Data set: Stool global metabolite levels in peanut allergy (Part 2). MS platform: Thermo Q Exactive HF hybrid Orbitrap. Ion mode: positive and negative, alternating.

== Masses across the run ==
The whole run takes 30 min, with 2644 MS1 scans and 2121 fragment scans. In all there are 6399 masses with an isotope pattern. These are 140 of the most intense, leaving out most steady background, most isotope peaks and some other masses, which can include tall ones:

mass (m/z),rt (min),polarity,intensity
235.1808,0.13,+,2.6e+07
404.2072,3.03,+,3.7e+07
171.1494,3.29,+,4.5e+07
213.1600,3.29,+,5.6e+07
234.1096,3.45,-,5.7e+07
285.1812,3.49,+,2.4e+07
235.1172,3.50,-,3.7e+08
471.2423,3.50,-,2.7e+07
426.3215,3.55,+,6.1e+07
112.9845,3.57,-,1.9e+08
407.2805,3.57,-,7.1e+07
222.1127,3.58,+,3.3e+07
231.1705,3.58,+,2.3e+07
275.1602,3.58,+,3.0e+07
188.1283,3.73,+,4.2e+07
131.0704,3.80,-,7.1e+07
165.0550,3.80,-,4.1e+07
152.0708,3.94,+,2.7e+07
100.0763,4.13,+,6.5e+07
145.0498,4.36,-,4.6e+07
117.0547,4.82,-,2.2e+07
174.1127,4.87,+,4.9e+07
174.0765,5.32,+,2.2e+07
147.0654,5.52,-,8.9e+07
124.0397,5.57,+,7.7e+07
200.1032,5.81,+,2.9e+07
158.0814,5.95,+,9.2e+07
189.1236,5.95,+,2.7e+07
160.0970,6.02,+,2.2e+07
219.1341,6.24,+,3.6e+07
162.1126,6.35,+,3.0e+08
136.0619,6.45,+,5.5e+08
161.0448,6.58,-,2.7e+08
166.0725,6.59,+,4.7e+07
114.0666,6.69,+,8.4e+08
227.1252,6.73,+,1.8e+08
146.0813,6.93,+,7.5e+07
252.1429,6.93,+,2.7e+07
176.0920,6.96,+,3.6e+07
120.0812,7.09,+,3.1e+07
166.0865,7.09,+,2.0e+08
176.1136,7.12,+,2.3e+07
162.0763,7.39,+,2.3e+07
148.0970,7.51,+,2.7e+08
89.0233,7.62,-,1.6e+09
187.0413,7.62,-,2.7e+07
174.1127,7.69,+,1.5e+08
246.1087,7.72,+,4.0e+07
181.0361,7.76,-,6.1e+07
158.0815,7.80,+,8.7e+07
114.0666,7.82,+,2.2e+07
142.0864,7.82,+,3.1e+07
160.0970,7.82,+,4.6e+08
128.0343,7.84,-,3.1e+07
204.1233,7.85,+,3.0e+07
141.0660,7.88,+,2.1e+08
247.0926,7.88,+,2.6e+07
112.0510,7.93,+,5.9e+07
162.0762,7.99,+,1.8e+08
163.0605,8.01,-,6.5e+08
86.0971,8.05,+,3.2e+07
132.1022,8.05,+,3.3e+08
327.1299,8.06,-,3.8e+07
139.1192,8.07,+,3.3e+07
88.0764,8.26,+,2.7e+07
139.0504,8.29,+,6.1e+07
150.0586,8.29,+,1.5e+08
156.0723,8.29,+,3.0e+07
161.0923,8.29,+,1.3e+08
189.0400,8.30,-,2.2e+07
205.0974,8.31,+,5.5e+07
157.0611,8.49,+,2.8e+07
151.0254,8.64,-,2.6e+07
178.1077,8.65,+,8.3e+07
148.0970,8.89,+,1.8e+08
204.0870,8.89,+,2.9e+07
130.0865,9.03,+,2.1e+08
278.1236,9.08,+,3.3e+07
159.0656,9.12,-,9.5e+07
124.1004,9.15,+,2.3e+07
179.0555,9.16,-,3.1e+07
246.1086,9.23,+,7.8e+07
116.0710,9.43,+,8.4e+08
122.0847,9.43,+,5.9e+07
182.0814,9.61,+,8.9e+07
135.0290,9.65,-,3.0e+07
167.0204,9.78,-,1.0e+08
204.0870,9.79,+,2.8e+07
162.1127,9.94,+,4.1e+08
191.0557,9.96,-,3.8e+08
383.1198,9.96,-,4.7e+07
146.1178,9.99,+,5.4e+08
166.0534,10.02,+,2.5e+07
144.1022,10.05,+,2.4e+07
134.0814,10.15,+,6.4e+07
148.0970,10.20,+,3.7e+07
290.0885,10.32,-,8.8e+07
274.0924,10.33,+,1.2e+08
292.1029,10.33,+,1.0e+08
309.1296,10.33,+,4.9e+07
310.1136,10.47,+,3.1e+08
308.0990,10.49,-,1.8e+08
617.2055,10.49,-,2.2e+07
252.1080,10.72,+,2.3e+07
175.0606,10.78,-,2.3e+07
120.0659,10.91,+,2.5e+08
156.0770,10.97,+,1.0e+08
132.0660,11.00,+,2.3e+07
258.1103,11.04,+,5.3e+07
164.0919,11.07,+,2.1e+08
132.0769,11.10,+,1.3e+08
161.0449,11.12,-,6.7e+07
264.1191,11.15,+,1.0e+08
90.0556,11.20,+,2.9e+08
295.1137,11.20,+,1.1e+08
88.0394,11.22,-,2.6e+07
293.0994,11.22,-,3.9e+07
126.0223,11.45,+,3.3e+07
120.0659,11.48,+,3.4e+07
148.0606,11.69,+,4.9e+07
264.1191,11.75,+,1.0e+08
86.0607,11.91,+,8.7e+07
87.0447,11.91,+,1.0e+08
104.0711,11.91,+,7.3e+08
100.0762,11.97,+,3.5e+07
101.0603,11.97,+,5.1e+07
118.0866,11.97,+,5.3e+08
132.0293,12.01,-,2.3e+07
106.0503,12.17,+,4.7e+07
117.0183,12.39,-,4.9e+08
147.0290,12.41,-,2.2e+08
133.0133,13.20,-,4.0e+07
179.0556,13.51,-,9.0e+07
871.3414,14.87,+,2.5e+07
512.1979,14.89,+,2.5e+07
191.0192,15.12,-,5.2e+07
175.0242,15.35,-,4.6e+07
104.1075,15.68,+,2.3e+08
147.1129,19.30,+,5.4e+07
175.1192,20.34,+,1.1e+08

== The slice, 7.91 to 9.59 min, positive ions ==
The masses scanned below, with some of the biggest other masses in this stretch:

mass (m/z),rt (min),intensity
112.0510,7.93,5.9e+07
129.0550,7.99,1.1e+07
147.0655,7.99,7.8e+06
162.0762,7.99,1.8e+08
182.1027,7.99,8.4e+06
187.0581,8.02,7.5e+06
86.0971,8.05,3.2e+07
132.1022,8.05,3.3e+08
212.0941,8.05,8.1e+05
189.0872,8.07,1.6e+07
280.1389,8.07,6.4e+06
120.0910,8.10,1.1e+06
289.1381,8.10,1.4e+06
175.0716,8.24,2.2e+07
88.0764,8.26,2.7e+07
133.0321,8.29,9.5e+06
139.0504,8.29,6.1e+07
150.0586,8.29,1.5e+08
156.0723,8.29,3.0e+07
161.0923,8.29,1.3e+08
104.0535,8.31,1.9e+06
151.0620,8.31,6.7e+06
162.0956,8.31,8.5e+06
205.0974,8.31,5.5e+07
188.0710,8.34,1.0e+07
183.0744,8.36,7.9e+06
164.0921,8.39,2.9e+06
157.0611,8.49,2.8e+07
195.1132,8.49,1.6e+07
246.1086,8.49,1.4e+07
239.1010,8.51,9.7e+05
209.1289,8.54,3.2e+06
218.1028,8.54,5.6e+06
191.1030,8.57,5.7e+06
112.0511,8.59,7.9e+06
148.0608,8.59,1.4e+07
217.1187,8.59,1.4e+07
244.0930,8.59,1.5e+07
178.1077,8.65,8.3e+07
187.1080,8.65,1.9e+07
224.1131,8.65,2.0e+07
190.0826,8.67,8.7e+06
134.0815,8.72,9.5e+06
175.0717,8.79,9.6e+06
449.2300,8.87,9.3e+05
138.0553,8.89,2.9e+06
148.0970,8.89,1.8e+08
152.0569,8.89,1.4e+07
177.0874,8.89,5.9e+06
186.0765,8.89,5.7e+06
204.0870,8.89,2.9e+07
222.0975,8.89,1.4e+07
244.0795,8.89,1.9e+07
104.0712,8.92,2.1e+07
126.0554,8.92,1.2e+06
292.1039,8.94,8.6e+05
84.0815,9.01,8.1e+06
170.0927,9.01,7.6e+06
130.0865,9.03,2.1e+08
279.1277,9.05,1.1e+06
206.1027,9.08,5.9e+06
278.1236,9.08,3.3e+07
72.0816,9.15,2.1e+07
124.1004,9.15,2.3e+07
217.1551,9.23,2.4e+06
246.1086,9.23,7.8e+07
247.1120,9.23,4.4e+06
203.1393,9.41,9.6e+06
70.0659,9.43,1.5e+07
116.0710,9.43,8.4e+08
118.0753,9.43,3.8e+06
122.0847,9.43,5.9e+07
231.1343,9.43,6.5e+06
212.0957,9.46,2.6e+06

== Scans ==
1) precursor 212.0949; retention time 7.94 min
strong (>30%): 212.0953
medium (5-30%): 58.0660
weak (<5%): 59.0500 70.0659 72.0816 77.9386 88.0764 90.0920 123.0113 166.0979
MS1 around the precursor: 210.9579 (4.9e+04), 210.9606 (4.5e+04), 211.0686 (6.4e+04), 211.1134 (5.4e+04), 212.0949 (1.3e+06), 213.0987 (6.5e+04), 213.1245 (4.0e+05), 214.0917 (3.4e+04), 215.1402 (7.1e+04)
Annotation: Composition C7H18NO4S+; not identified further. (p = 1.00).
Peak assignments: m/z 58.0660 C3H8N+; m/z 59.0500 C3H7O+; m/z 70.0659 C4H8N+; m/z 72.0816 C4H10N+; m/z 88.0764 C4H10NO+; m/z 90.0920 C4H12NO+; m/z 123.0113 C3H7O3S+ (loss of C4H11NO); m/z 212.0953 C7H18NO4S+ precursor

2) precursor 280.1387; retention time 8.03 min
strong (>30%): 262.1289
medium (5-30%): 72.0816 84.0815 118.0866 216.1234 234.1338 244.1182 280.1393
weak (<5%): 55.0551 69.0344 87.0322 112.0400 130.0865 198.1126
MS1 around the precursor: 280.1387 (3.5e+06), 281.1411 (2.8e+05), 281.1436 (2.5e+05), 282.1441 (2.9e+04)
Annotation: C11H22NO7+; most likely C11H21NO7 as [M+H]+. No structure assigned. (p = 0.98).
Peak assignments: m/z 72.0816 C4H10N+; m/z 84.0815 C5H10N+; m/z 118.0866 C5H12NO2+; m/z 130.0865 C6H12NO2+; m/z 216.1234 C10H18NO4+ (loss of CH2O2 + H2O); m/z 234.1338 C10H20NO5+ (loss of CH2O2); m/z 244.1182 C11H18NO5+ (loss of 2 H2O); m/z 262.1289 C11H20NO6+ (loss of H2O); m/z 280.1393 C11H22NO7+ precursor
Possible structures for C11H21NO7 [M+H]+ (probability): N-(1-Deoxy-1-fructosyl)valine, CC(C)C(NCC1(O)OC(CO)C(O)C1O)C(=O)O 0.15; CC(C)C(NCC(=O)C(O)C(O)C(O)CO)C(=O)O 0.08; N-(1-deoxy-fructopyranos-1-yl)-valine betaine, CC(C)C(NCC1(O)OCC(O)C(O)C1O)C(=O)O 0.07; other 0.70

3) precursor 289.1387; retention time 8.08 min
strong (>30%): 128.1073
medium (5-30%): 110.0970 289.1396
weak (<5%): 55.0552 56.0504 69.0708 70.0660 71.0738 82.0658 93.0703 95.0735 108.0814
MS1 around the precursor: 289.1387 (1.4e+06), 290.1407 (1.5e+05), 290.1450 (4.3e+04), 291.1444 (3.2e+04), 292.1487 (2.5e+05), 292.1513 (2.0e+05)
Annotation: Tentative composition C12H21N2O6+. This ion alone may not settle the call. (p = 0.62).
Peak assignments: m/z 110.0970 C7H12N+; m/z 128.1073 C7H14NO+; m/z 289.1396 C12H21N2O6+ precursor

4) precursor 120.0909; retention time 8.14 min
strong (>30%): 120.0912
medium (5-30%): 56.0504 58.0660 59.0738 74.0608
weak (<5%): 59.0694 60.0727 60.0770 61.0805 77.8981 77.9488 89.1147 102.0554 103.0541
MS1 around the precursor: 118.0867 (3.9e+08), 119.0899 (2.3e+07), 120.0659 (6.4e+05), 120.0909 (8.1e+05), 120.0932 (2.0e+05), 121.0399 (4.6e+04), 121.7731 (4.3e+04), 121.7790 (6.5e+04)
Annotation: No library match. Formula: undetermined. Fragments with one fitting formula: 74.0608 C3H8NO+, 58.0660 C3H8N+. The spectrum may be mixed.

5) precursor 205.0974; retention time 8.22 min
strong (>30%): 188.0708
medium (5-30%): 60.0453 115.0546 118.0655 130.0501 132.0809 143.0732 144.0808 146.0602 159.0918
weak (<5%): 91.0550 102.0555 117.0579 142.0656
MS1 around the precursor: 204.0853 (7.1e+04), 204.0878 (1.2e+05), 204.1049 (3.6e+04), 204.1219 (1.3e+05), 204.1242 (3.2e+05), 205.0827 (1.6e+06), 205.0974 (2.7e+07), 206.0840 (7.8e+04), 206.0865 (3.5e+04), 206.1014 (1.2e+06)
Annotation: Level 2: Tryptophan | C11H12N2O2 | [M+H]+ | NC(Cc1c[nH]c2ccccc12)C(=O)O.
Peak assignments: m/z 91.0550 C7H7+; m/z 115.0546 C9H7+ (loss of C2H6N2O2); m/z 118.0655 C8H8N+ (piece *c1c[nH]c2ccccc12); m/z 132.0809 C9H10N+ (piece *Cc1c[nH]c2ccccc12); m/z 142.0656 C10H8N+ (loss of CH5NO2); m/z 144.0808 C10H10N+ (loss of CH3NO2); m/z 146.0602 C9H8NO+ (loss of C2H5NO); m/z 159.0918 C10H11N2+ tryptophan immonium; m/z 188.0708 C11H10NO2+ (loss of NH3)

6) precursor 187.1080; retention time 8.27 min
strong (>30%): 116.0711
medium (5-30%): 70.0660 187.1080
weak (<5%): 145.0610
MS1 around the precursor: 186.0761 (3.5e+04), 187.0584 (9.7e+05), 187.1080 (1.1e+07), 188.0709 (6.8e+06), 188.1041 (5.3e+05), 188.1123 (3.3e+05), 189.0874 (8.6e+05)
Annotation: [M+H]+ of C8H14N2O3; probably Alanyl-proline, CC(N)C(=O)N1CCCC1C(=O)O or a near isomer. (p = 0.74).
Peak assignments: m/z 70.0660 C4H8N+; m/z 116.0711 C5H10NO2+ (loss of C3H5NO); m/z 187.1080 C8H15N2O3+ precursor

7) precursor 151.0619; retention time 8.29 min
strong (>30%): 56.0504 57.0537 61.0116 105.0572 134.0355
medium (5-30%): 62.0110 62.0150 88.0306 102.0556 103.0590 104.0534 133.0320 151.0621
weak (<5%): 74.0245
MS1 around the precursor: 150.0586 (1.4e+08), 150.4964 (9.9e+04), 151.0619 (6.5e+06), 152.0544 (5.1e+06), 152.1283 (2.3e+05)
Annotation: Composition C5H12NO2S+; not identified further. The selected precursor is its M+1 isotope peak.

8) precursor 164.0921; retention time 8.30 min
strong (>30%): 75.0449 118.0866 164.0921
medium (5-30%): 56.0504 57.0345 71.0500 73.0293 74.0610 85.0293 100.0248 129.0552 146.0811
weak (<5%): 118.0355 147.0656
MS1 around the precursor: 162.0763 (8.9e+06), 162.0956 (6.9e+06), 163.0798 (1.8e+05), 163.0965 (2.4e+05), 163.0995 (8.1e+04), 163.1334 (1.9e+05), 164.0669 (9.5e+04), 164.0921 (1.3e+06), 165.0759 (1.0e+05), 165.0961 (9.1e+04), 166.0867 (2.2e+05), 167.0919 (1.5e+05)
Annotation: C6H14NO4+; most likely C6H13NO4 as [M+H]+. No structure assigned. (p = 0.84).
Peak assignments: m/z 56.0504 C3H6N+; m/z 57.0345 C3H5O+; m/z 71.0500 C4H7O+ (loss of C2H7NO3); m/z 73.0293 C3H5O2+ (loss of C3H9NO2); m/z 74.0610 C3H8NO+ (loss of C3H6O3); m/z 75.0449 C3H7O2+ (loss of C3H7NO2); m/z 85.0293 C4H5O2+; m/z 118.0866 C5H12NO2+ (loss of CH2O2); m/z 129.0552 C6H9O3+ (loss of H2O + NH3); m/z 146.0811 C6H12NO3+ (loss of H2O); m/z 147.0656 C6H11O4+ (loss of NH3); m/z 164.0921 C6H14NO4+ precursor
Possible structures for C6H13NO4 [M+H]+ (probability): Bicine, O=C(O)CN(CCO)CCO 0.20; 2-amino-4-(2-hydroxyethoxy)butanoic acid, NC(CCOCCO)C(=O)O 0.07; 1,3-dihydroxypropan-2-yl (2R)-2-aminopropanoate, CC(N)C(=O)OC(CO)CO 0.03; other 0.70

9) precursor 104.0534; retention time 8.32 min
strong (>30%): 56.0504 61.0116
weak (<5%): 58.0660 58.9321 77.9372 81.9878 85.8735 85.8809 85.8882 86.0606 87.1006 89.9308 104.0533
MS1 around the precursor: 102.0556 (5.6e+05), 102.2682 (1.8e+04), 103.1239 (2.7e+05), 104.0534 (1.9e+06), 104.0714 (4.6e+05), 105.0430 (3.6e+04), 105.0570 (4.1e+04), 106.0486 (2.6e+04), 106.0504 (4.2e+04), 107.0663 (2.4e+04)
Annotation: C4H10NS+; most likely C4H9NS as [M+H]+. No structure assigned. (p = 0.94).
Peak assignments: m/z 56.0504 C3H6N+ (loss of CH4S); m/z 61.0116 C2H5S+ (loss of C2H5N); m/z 104.0533 C4H10NS+ precursor
Possible structures for C4H9NS [M+H]+ (probability): CSCCC=N (in silico) 0.17; 1-(methylsulfanylmethyl)aziridine, CSCN1CC1 0.10; N-(methylsulfanylmethyl)ethenamine, C=CNCSC 0.05; other 0.68

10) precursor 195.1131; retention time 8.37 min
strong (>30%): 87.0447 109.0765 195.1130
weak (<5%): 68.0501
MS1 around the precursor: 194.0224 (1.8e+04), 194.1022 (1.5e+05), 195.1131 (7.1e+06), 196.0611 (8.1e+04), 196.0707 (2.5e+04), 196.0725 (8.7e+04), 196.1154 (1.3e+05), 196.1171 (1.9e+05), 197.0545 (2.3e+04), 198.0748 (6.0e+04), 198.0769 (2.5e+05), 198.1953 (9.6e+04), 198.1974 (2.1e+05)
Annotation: C10H15N2O2+; most likely C10H14N2O2 as [M+H]+. No structure assigned. (p = 0.89).
Peak assignments: m/z 87.0447 C4H7O2+; m/z 109.0765 C6H9N2+ (loss of C4H6O2); m/z 195.1130 C10H15N2O2+ precursor

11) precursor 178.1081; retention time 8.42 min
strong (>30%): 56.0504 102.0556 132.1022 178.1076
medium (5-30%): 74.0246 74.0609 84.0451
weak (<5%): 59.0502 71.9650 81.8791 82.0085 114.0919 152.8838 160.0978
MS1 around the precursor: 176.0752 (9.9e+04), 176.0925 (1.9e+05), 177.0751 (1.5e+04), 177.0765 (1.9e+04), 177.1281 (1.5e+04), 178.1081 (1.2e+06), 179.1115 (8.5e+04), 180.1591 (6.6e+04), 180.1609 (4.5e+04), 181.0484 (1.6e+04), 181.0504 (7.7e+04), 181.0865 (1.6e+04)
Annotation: C7H16NO4+; most likely C7H15NO4 as [M+H]+. No structure assigned. (p = 0.99).
Peak assignments: m/z 56.0504 C3H6N+; m/z 74.0246 C2H4NO2+; m/z 74.0609 C3H8NO+; m/z 84.0451 C4H6NO+; m/z 102.0556 C4H8NO2+ (loss of C3H8O2); m/z 132.1022 C6H14NO2+ (loss of CH2O2); m/z 178.1076 C7H16NO4+ precursor
Possible structures for C7H15NO4 [M+H]+ (probability): 2-amino-4-(2-methoxyethoxy)butanoic acid, COCCOCCC(N)C(=O)O 0.41; other 0.59

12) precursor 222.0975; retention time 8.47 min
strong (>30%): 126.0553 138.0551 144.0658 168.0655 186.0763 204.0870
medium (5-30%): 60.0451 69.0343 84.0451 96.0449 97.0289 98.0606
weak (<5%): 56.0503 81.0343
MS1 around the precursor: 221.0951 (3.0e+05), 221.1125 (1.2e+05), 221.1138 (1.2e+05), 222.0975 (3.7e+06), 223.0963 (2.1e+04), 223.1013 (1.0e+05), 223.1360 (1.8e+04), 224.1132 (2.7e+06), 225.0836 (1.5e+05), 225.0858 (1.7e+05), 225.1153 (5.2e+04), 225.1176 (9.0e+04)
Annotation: C8H15NO6, seen as [M+H]+. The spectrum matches N-acetylglucosamine, CC(=O)NC1C(O)OC(CO)C(O)C1O (MSI level 2). Alternative with the same formula: N-Acetyl-D-Mannosamine (CC(=O)NC(C=O)C(O)C(O)C(O)CO).
Peak assignments: m/z 60.0451 C2H6NO+; m/z 69.0343 C4H5O+; m/z 81.0343 C5H5O+; m/z 84.0451 C4H6NO+; m/z 96.0449 C5H6NO+; m/z 97.0289 C5H5O2+; m/z 98.0606 C5H8NO+; m/z 126.0553 C6H8NO2+; m/z 138.0551 C7H8NO2+; m/z 144.0658 C6H10NO3+ (loss of C2H6O3); m/z 168.0655 C8H10NO3+ (loss of 3 H2O); m/z 186.0763 C8H12NO4+ (loss of 2 H2O); m/z 204.0870 C8H14NO5+ (loss of H2O)

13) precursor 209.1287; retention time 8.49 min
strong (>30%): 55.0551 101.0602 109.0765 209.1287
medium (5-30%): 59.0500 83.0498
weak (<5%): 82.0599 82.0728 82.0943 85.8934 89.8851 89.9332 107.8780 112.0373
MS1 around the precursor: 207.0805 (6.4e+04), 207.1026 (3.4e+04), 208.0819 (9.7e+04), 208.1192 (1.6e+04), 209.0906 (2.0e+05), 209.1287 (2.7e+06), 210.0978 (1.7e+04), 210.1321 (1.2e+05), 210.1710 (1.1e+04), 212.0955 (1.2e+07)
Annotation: Tentative composition C11H17N2O2+. (p = 0.82).
Peak assignments: m/z 55.0551 C4H7+; m/z 59.0500 C3H7O+; m/z 83.0498 C5H7O+; m/z 101.0602 C5H9O2+; m/z 109.0765 C6H9N2+; m/z 209.1287 C11H17N2O2+ precursor

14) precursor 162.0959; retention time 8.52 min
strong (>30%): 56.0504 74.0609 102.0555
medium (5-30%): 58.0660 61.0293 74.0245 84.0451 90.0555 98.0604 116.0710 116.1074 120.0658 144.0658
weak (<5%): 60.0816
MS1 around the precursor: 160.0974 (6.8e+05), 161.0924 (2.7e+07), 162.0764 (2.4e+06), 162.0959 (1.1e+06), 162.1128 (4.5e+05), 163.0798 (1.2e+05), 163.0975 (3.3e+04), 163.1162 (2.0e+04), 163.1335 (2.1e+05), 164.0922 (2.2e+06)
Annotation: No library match. Formula: undetermined. Fragments with one fitting formula: 116.1074 C6H14NO+, 74.0609 C3H8NO+, 58.0660 C3H8N+, 56.0504 C3H6N+. The spectrum may be mixed.

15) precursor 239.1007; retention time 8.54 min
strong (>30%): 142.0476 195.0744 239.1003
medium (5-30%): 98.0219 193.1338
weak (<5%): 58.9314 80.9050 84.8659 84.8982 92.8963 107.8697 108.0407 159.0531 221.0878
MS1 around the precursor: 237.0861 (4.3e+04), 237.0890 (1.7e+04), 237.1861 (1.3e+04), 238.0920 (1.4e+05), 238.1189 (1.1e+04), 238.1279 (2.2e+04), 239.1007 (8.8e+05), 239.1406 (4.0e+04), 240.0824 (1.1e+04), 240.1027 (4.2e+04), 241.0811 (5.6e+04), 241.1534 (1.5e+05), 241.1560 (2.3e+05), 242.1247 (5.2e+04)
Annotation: C9H16N2NaO4+; most likely C9H16N2O4 as [M+Na]+. No structure assigned. (p = 0.98). Class: Carboxylic acids and derivatives.
Peak assignments: m/z 98.0219 C2H5NNaO2+; m/z 142.0476 C4H9NNaO3+ (loss of C5H7NO); m/z 195.0744 C7H12N2NaO3+ (loss of C2H4O); m/z 239.1003 C9H16N2NaO4+ precursor
Possible structures for C9H16N2O4 [M+Na]+ (probability): H-thr-pro-oh, CC(O)C(N)C(=O)N1CCCC1C(=O)O 0.44; prolylthreonine, CC(O)C(NC(=O)C1CCCN1)C(=O)O 0.07; other 0.49

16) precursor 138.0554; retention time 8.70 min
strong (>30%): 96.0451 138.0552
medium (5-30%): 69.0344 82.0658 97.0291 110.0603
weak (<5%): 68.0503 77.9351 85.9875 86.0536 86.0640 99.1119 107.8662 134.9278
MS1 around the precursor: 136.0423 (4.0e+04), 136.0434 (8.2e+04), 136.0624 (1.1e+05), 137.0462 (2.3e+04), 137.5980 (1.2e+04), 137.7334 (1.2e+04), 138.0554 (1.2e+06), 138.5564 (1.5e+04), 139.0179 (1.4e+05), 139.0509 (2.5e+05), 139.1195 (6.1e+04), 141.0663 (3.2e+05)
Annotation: This mass peaks at the same time as that of scan 12, which has this ion among its fragments, so it may be a piece formed before the scan. From this scan alone: Composition C7H8NO2+; not identified further. (p = 1.00).
Peak assignments: m/z 68.0503 C4H6N+ (loss of C3H2O2); m/z 69.0344 C4H5O+ (loss of C3H3NO); m/z 82.0658 C5H8N+ (loss of C2O2); m/z 96.0451 C5H6NO+ (loss of C2H2O); m/z 97.0291 C5H5O2+ (loss of C2H3N); m/z 110.0603 C6H8NO+ (loss of CO); m/z 138.0552 C7H8NO2+ precursor

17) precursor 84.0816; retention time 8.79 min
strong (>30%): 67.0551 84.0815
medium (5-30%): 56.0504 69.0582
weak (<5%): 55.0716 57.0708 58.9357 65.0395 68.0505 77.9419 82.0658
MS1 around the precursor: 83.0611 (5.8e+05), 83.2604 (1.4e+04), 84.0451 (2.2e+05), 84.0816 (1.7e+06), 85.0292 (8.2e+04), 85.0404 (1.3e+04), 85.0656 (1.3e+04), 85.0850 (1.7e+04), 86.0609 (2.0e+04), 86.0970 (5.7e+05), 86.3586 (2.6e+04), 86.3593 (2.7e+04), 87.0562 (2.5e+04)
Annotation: C5H10N+; most likely C5H9N as [M+H]+. No structure assigned. (p = 0.82).
Peak assignments: m/z 56.0504 C3H6N+ (loss of C2H4); m/z 67.0551 C5H7+ (loss of NH3); m/z 68.0505 C4H6N+ (loss of CH4); m/z 84.0815 C5H10N+ precursor

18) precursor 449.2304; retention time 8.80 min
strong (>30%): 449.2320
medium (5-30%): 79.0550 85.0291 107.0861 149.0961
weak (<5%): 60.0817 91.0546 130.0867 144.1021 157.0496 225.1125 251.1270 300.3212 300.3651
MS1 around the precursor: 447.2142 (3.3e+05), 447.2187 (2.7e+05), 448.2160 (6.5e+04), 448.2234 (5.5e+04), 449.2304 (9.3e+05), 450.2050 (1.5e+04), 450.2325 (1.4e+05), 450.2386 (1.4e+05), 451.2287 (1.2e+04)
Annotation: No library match. Candidate ion formulas, none certain: C24H34KN4O2+ 0.47. Fragments with one fitting formula: 130.0867 C6H12NO2+, 107.0861 C8H11+, 91.0546 C7H7+, 85.0291 C4H5O2+, 79.0550 C6H7+, 60.0817 C3H10N+.

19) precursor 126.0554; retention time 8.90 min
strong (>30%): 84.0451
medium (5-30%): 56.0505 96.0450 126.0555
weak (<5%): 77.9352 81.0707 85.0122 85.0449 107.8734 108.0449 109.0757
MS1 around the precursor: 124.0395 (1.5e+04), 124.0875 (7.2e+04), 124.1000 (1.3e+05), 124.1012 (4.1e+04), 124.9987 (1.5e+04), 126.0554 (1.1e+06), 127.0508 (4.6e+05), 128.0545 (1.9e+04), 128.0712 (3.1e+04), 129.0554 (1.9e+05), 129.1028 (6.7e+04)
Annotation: This mass peaks at the same time as that of scan 12, whose fragments include this mass, so it may be a piece broken off in the ion source. From this scan alone: Tentative composition C6H8NO2+. This spectrum alone may not be enough to confirm it. (p = 0.84).
Peak assignments: m/z 56.0505 C3H6N+ (loss of C3H2O2); m/z 84.0451 C4H6NO+ (loss of C2H2O); m/z 96.0450 C5H6NO+ (loss of CH2O); m/z 126.0555 C6H8NO2+ precursor

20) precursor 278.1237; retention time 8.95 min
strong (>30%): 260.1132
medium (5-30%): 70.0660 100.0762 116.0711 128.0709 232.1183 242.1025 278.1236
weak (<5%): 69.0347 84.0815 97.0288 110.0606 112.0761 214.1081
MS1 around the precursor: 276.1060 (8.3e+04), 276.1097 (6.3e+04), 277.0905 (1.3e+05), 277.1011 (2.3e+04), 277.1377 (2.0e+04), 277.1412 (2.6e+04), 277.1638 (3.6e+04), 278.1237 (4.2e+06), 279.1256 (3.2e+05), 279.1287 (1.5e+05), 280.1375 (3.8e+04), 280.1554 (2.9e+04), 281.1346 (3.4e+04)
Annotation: C11H20NO7+; most likely C11H19NO7 as [M+H]+. No structure assigned. (p = 0.98).
Peak assignments: m/z 70.0660 C4H8N+; m/z 84.0815 C5H10N+; m/z 100.0762 C5H10NO+; m/z 112.0761 C6H10NO+; m/z 116.0711 C5H10NO2+; m/z 128.0709 C6H10NO2+; m/z 232.1183 C10H18NO5+ (loss of CH2O2); m/z 242.1025 C11H16NO5+ (loss of 2 H2O); m/z 260.1132 C11H18NO6+ (loss of H2O); m/z 278.1236 C11H20NO7+ precursor
Possible structures for C11H19NO7 [M+H]+ (probability): N-(1-Deoxy-1-fructosyl)proline, O=C(O)C1CCCN1CC1(O)OC(CO)C(O)C1O 0.27; O=C(O)C1CCCN1CC1(O)OCC(O)C(O)C1O 0.16; O=C(OCC1OC(O)C(O)C(O)C1O)C1CCCN1 0.04; O=CC(O)C(O)C(O)C(O)CN1CCCC1C(=O)O (in silico) 0.04; other 0.49

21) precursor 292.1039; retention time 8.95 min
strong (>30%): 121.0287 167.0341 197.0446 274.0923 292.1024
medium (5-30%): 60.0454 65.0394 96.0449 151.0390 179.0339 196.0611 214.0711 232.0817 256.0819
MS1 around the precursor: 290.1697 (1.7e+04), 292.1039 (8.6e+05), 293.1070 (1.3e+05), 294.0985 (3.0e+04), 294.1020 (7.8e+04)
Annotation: Composition C11H18NO8+; not identified further. (p = 1.00). Class: Organooxygen compounds.
Peak assignments: m/z 60.0454 C2H6NO+; m/z 65.0394 C5H5+; m/z 96.0449 C5H6NO+; m/z 121.0287 C7H5O2+; m/z 151.0390 C8H7O3+; m/z 167.0341 C8H7O4+; m/z 179.0339 C9H7O4+; m/z 196.0611 C9H10NO4+; m/z 197.0446 C9H9O5+; m/z 214.0711 C9H12NO5+ (loss of C2H6O3); m/z 232.0817 C9H14NO6+ (loss of C2H4O2); m/z 256.0819 C11H14NO6+ (loss of 2 H2O); m/z 274.0923 C11H16NO7+ (loss of H2O); m/z 292.1024 C11H18NO8+ precursor

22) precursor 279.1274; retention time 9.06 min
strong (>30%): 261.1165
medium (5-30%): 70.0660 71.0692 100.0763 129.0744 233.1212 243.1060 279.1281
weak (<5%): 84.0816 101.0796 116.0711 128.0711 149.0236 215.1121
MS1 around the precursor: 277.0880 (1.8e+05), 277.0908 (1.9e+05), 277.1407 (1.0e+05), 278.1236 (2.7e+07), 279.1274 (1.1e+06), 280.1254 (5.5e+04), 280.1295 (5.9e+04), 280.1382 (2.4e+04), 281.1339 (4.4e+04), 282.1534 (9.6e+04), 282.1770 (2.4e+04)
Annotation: Composition C11H20NO7+; not identified further. The selected precursor is its M+1 isotope peak.

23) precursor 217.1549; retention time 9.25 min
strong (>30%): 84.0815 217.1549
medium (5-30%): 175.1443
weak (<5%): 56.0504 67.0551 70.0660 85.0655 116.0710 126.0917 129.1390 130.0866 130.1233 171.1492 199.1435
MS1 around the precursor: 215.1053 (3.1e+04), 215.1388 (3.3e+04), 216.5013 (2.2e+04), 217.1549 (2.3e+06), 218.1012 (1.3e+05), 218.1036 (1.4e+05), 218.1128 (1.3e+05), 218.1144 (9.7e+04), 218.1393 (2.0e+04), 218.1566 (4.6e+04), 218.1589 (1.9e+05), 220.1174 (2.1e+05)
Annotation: Tentatively N2-acetyl,N6,N6-dimethyllysine, CC(=O)NC(CCCCN(C)C)C(=O)O (C10H20N2O3, [M+H]+). (p = 0.70).
Peak assignments: m/z 67.0551 C5H7+; m/z 70.0660 C4H8N+; m/z 84.0815 C5H10N+; m/z 85.0655 C5H9O+; m/z 116.0710 C5H10NO2+; m/z 126.0917 C7H12NO+ (loss of C3H9NO2); m/z 129.1390 C7H17N2+ (loss of C3H4O3); m/z 130.0866 C6H12NO2+ (loss of C4H9NO); m/z 130.1233 C7H16NO+ (loss of C3H5NO2); m/z 175.1443 C8H19N2O2+ (loss of C2H2O); m/z 199.1435 C10H19N2O2+ (loss of H2O); m/z 217.1549 C10H21N2O3+ precursor
Possible structures for C10H20N2O3 [M+H]+ (probability): N2-acetyl,N6,N6-dimethyllysine, CC(=O)NC(CCCCN(C)C)C(=O)O 0.70; other 0.30

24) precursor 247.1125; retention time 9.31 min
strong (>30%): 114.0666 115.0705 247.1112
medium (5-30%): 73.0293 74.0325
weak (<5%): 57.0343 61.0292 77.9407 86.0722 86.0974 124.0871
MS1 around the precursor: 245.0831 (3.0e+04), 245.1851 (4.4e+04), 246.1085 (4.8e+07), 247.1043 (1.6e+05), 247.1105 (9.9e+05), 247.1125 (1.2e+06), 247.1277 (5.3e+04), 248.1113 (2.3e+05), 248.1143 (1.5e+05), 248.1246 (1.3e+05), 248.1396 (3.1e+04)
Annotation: C9H16N3O5+; most likely C9H15N3O5 as [M+H]+. No structure assigned. The selected precursor is its M+1 isotope peak. (p = 0.82) The spectrum may be mixed.

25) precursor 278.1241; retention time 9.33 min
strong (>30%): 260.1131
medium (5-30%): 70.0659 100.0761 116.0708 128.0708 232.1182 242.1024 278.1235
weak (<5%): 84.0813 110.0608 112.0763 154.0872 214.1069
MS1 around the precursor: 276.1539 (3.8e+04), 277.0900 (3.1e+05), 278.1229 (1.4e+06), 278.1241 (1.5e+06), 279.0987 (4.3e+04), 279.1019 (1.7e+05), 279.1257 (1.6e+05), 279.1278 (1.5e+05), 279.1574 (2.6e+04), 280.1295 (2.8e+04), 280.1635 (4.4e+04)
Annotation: C11H20NO7+; most likely C11H19NO7 as [M+H]+. No structure assigned. (p = 0.99).
Peak assignments: m/z 70.0659 C4H8N+; m/z 100.0761 C5H10NO+; m/z 112.0763 C6H10NO+; m/z 116.0708 C5H10NO2+; m/z 128.0708 C6H10NO2+; m/z 232.1182 C10H18NO5+ (loss of CH2O2); m/z 242.1024 C11H16NO5+ (loss of 2 H2O); m/z 260.1131 C11H18NO6+ (loss of H2O); m/z 278.1235 C11H20NO7+ precursor
Possible structures for C11H19NO7 [M+H]+ (probability): N-(1-Deoxy-1-fructosyl)proline, O=C(O)C1CCCN1CC1(O)OC(CO)C(O)C1O 0.27; O=C(O)C1CCCN1CC1(O)OCC(O)C(O)C1O 0.16; O=C(OCC1OC(O)C(O)C(O)C1O)C1CCCN1 0.04; O=CC(O)C(O)C(O)C(O)CN1CCCC1C(=O)O (in silico) 0.04; other 0.49

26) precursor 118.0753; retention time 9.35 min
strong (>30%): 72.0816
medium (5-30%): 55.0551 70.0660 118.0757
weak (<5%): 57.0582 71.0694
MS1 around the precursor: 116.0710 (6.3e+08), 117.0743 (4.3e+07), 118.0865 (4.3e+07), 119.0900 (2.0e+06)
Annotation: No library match. Formula: undetermined. Fragments with one fitting formula: 72.0816 C4H10N+, 70.0660 C4H8N+, 55.0551 C4H7+. The spectrum may be mixed.

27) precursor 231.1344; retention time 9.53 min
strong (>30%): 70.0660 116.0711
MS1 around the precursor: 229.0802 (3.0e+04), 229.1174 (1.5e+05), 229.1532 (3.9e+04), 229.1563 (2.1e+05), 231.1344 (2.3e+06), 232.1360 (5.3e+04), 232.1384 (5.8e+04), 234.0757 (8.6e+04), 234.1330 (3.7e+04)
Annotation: Composition C10H19N2O4+; not identified further. (p = 1.00).
Peak assignments: m/z 70.0660 C4H8N+; m/z 116.0711 C5H10NO2+

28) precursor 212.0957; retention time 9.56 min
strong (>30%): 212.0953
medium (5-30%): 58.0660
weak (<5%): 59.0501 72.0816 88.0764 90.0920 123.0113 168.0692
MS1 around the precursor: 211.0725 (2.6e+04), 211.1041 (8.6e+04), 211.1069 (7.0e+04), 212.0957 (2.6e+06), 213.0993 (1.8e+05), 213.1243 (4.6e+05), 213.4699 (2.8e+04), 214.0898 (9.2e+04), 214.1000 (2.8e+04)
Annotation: Composition C7H18NO4S+; not identified further. (p = 1.00).
Peak assignments: m/z 58.0660 C3H8N+; m/z 59.0501 C3H7O+; m/z 72.0816 C4H10N+; m/z 88.0764 C4H10NO+; m/z 90.0920 C4H12NO+; m/z 123.0113 C3H7O3S+ (loss of C4H11NO); m/z 168.0692 C5H14NO3S+ (loss of C2H4O); m/z 212.0953 C7H18NO4S+ precursor

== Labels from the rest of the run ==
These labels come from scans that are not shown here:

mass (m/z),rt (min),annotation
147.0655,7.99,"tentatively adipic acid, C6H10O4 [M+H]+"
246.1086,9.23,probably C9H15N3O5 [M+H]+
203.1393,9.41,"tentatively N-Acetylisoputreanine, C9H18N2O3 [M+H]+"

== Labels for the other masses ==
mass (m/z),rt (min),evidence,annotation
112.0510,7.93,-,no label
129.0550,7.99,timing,probably [M+H-H2O]+ of the molecule that gives 147.0655 (tentatively adipic acid)
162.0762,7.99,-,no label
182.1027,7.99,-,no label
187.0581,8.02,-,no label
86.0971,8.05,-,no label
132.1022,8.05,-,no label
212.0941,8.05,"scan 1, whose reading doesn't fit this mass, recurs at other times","no label (perhaps background, or a peak's tail)"
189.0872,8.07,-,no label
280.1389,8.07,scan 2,probably C11H21NO7 [M+H]+
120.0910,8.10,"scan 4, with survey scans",probably an isotope peak of 118.0867
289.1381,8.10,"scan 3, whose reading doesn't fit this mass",no label
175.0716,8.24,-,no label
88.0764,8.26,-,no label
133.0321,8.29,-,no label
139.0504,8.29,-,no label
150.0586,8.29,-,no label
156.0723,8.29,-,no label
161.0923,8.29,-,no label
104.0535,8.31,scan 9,probably C4H9NS [M+H]+
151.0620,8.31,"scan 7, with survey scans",probably an isotope peak of 150.0586
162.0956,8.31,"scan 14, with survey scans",probably an isotope peak of 161.0923
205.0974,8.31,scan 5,"putatively Tryptophan, C11H12N2O2 [M+H]+"
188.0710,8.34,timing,probably [M+H-NH3]+ of the molecule that gives 205.0974 (putatively Tryptophan)
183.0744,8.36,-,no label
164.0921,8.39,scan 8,probably C6H13NO4 [M+H]+
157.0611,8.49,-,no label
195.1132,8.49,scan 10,probably C10H14N2O2 [M+H]+
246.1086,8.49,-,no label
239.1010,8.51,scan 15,probably C9H16N2O4 [M+Na]+
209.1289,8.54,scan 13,tentatively C11H17N2O2+
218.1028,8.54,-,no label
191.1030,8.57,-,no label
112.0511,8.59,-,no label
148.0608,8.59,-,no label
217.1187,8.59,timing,probably [M+H]+ of the molecule that gives 239.1010 (C9H16N2O4)
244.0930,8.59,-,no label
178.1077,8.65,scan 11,probably C7H15NO4 [M+H]+
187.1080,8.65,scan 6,"likely Alanyl-proline or an isomer, C8H14N2O3 [M+H]+"
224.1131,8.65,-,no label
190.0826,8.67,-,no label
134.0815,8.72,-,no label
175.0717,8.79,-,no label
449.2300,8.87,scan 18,no label
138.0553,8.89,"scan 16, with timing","C7H8NO2+, probably an in-source fragment of the molecule that gives 222.0975 (putatively N-acetylglucosamine or an isomer)"
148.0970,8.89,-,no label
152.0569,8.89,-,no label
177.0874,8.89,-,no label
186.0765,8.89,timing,probably [M+H-2H2O]+ of the molecule that gives 222.0975 (putatively N-acetylglucosamine or an isomer)
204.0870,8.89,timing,probably [M+H-H2O]+ of the molecule that gives 222.0975 (putatively N-acetylglucosamine or an isomer)
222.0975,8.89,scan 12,"putatively N-acetylglucosamine or an isomer, C8H15NO6 [M+H]+"
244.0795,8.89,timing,probably [M+Na]+ of the molecule that gives 222.0975 (putatively N-acetylglucosamine or an isomer)
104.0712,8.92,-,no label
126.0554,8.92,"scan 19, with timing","C6H8NO2+, probably an in-source fragment of the molecule that gives 222.0975 (putatively N-acetylglucosamine or an isomer)"
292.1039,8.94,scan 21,C11H18NO8+
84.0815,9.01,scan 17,probably C5H9N [M+H]+
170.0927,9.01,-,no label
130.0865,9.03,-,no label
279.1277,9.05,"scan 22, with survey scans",probably an isotope peak of 278.1236
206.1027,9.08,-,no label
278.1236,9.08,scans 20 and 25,probably C11H19NO7 [M+H]+
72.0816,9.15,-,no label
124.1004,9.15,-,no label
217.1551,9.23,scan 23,"tentatively N2-acetyl,N6,N6-dimethyllysine, C10H20N2O3 [M+H]+"
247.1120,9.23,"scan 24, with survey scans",probably an isotope peak of 246.1086
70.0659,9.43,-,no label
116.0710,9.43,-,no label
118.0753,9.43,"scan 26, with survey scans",probably an isotope peak of 116.0710
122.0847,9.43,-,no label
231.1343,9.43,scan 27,C10H19N2O4+
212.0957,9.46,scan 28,C7H18NO4S+

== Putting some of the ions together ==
- At 7.99 min, 2 masses probably come from one molecule, tentatively adipic acid (C6H10O4): 147.0655 [M+H]+ and 129.0550 [M+H-H2O]+.
- At 8.31 min, 2 masses probably come from one molecule, putatively Tryptophan (C11H12N2O2): 205.0974 [M+H]+ and 188.0710 [M+H-NH3]+.
- At 8.51 min, 2 masses probably come from one molecule, C9H16N2O4: 239.1010 [M+Na]+ and 217.1187 [M+H]+.
- At 8.89 min, 6 masses probably come from one molecule, putatively N-acetylglucosamine or an isomer (C8H15NO6): 222.0975 [M+H]+, 244.0795 [M+Na]+, 204.0870 [M+H-H2O]+, 186.0765 [M+H-2H2O]+, 126.0554 fragment and 138.0553 fragment.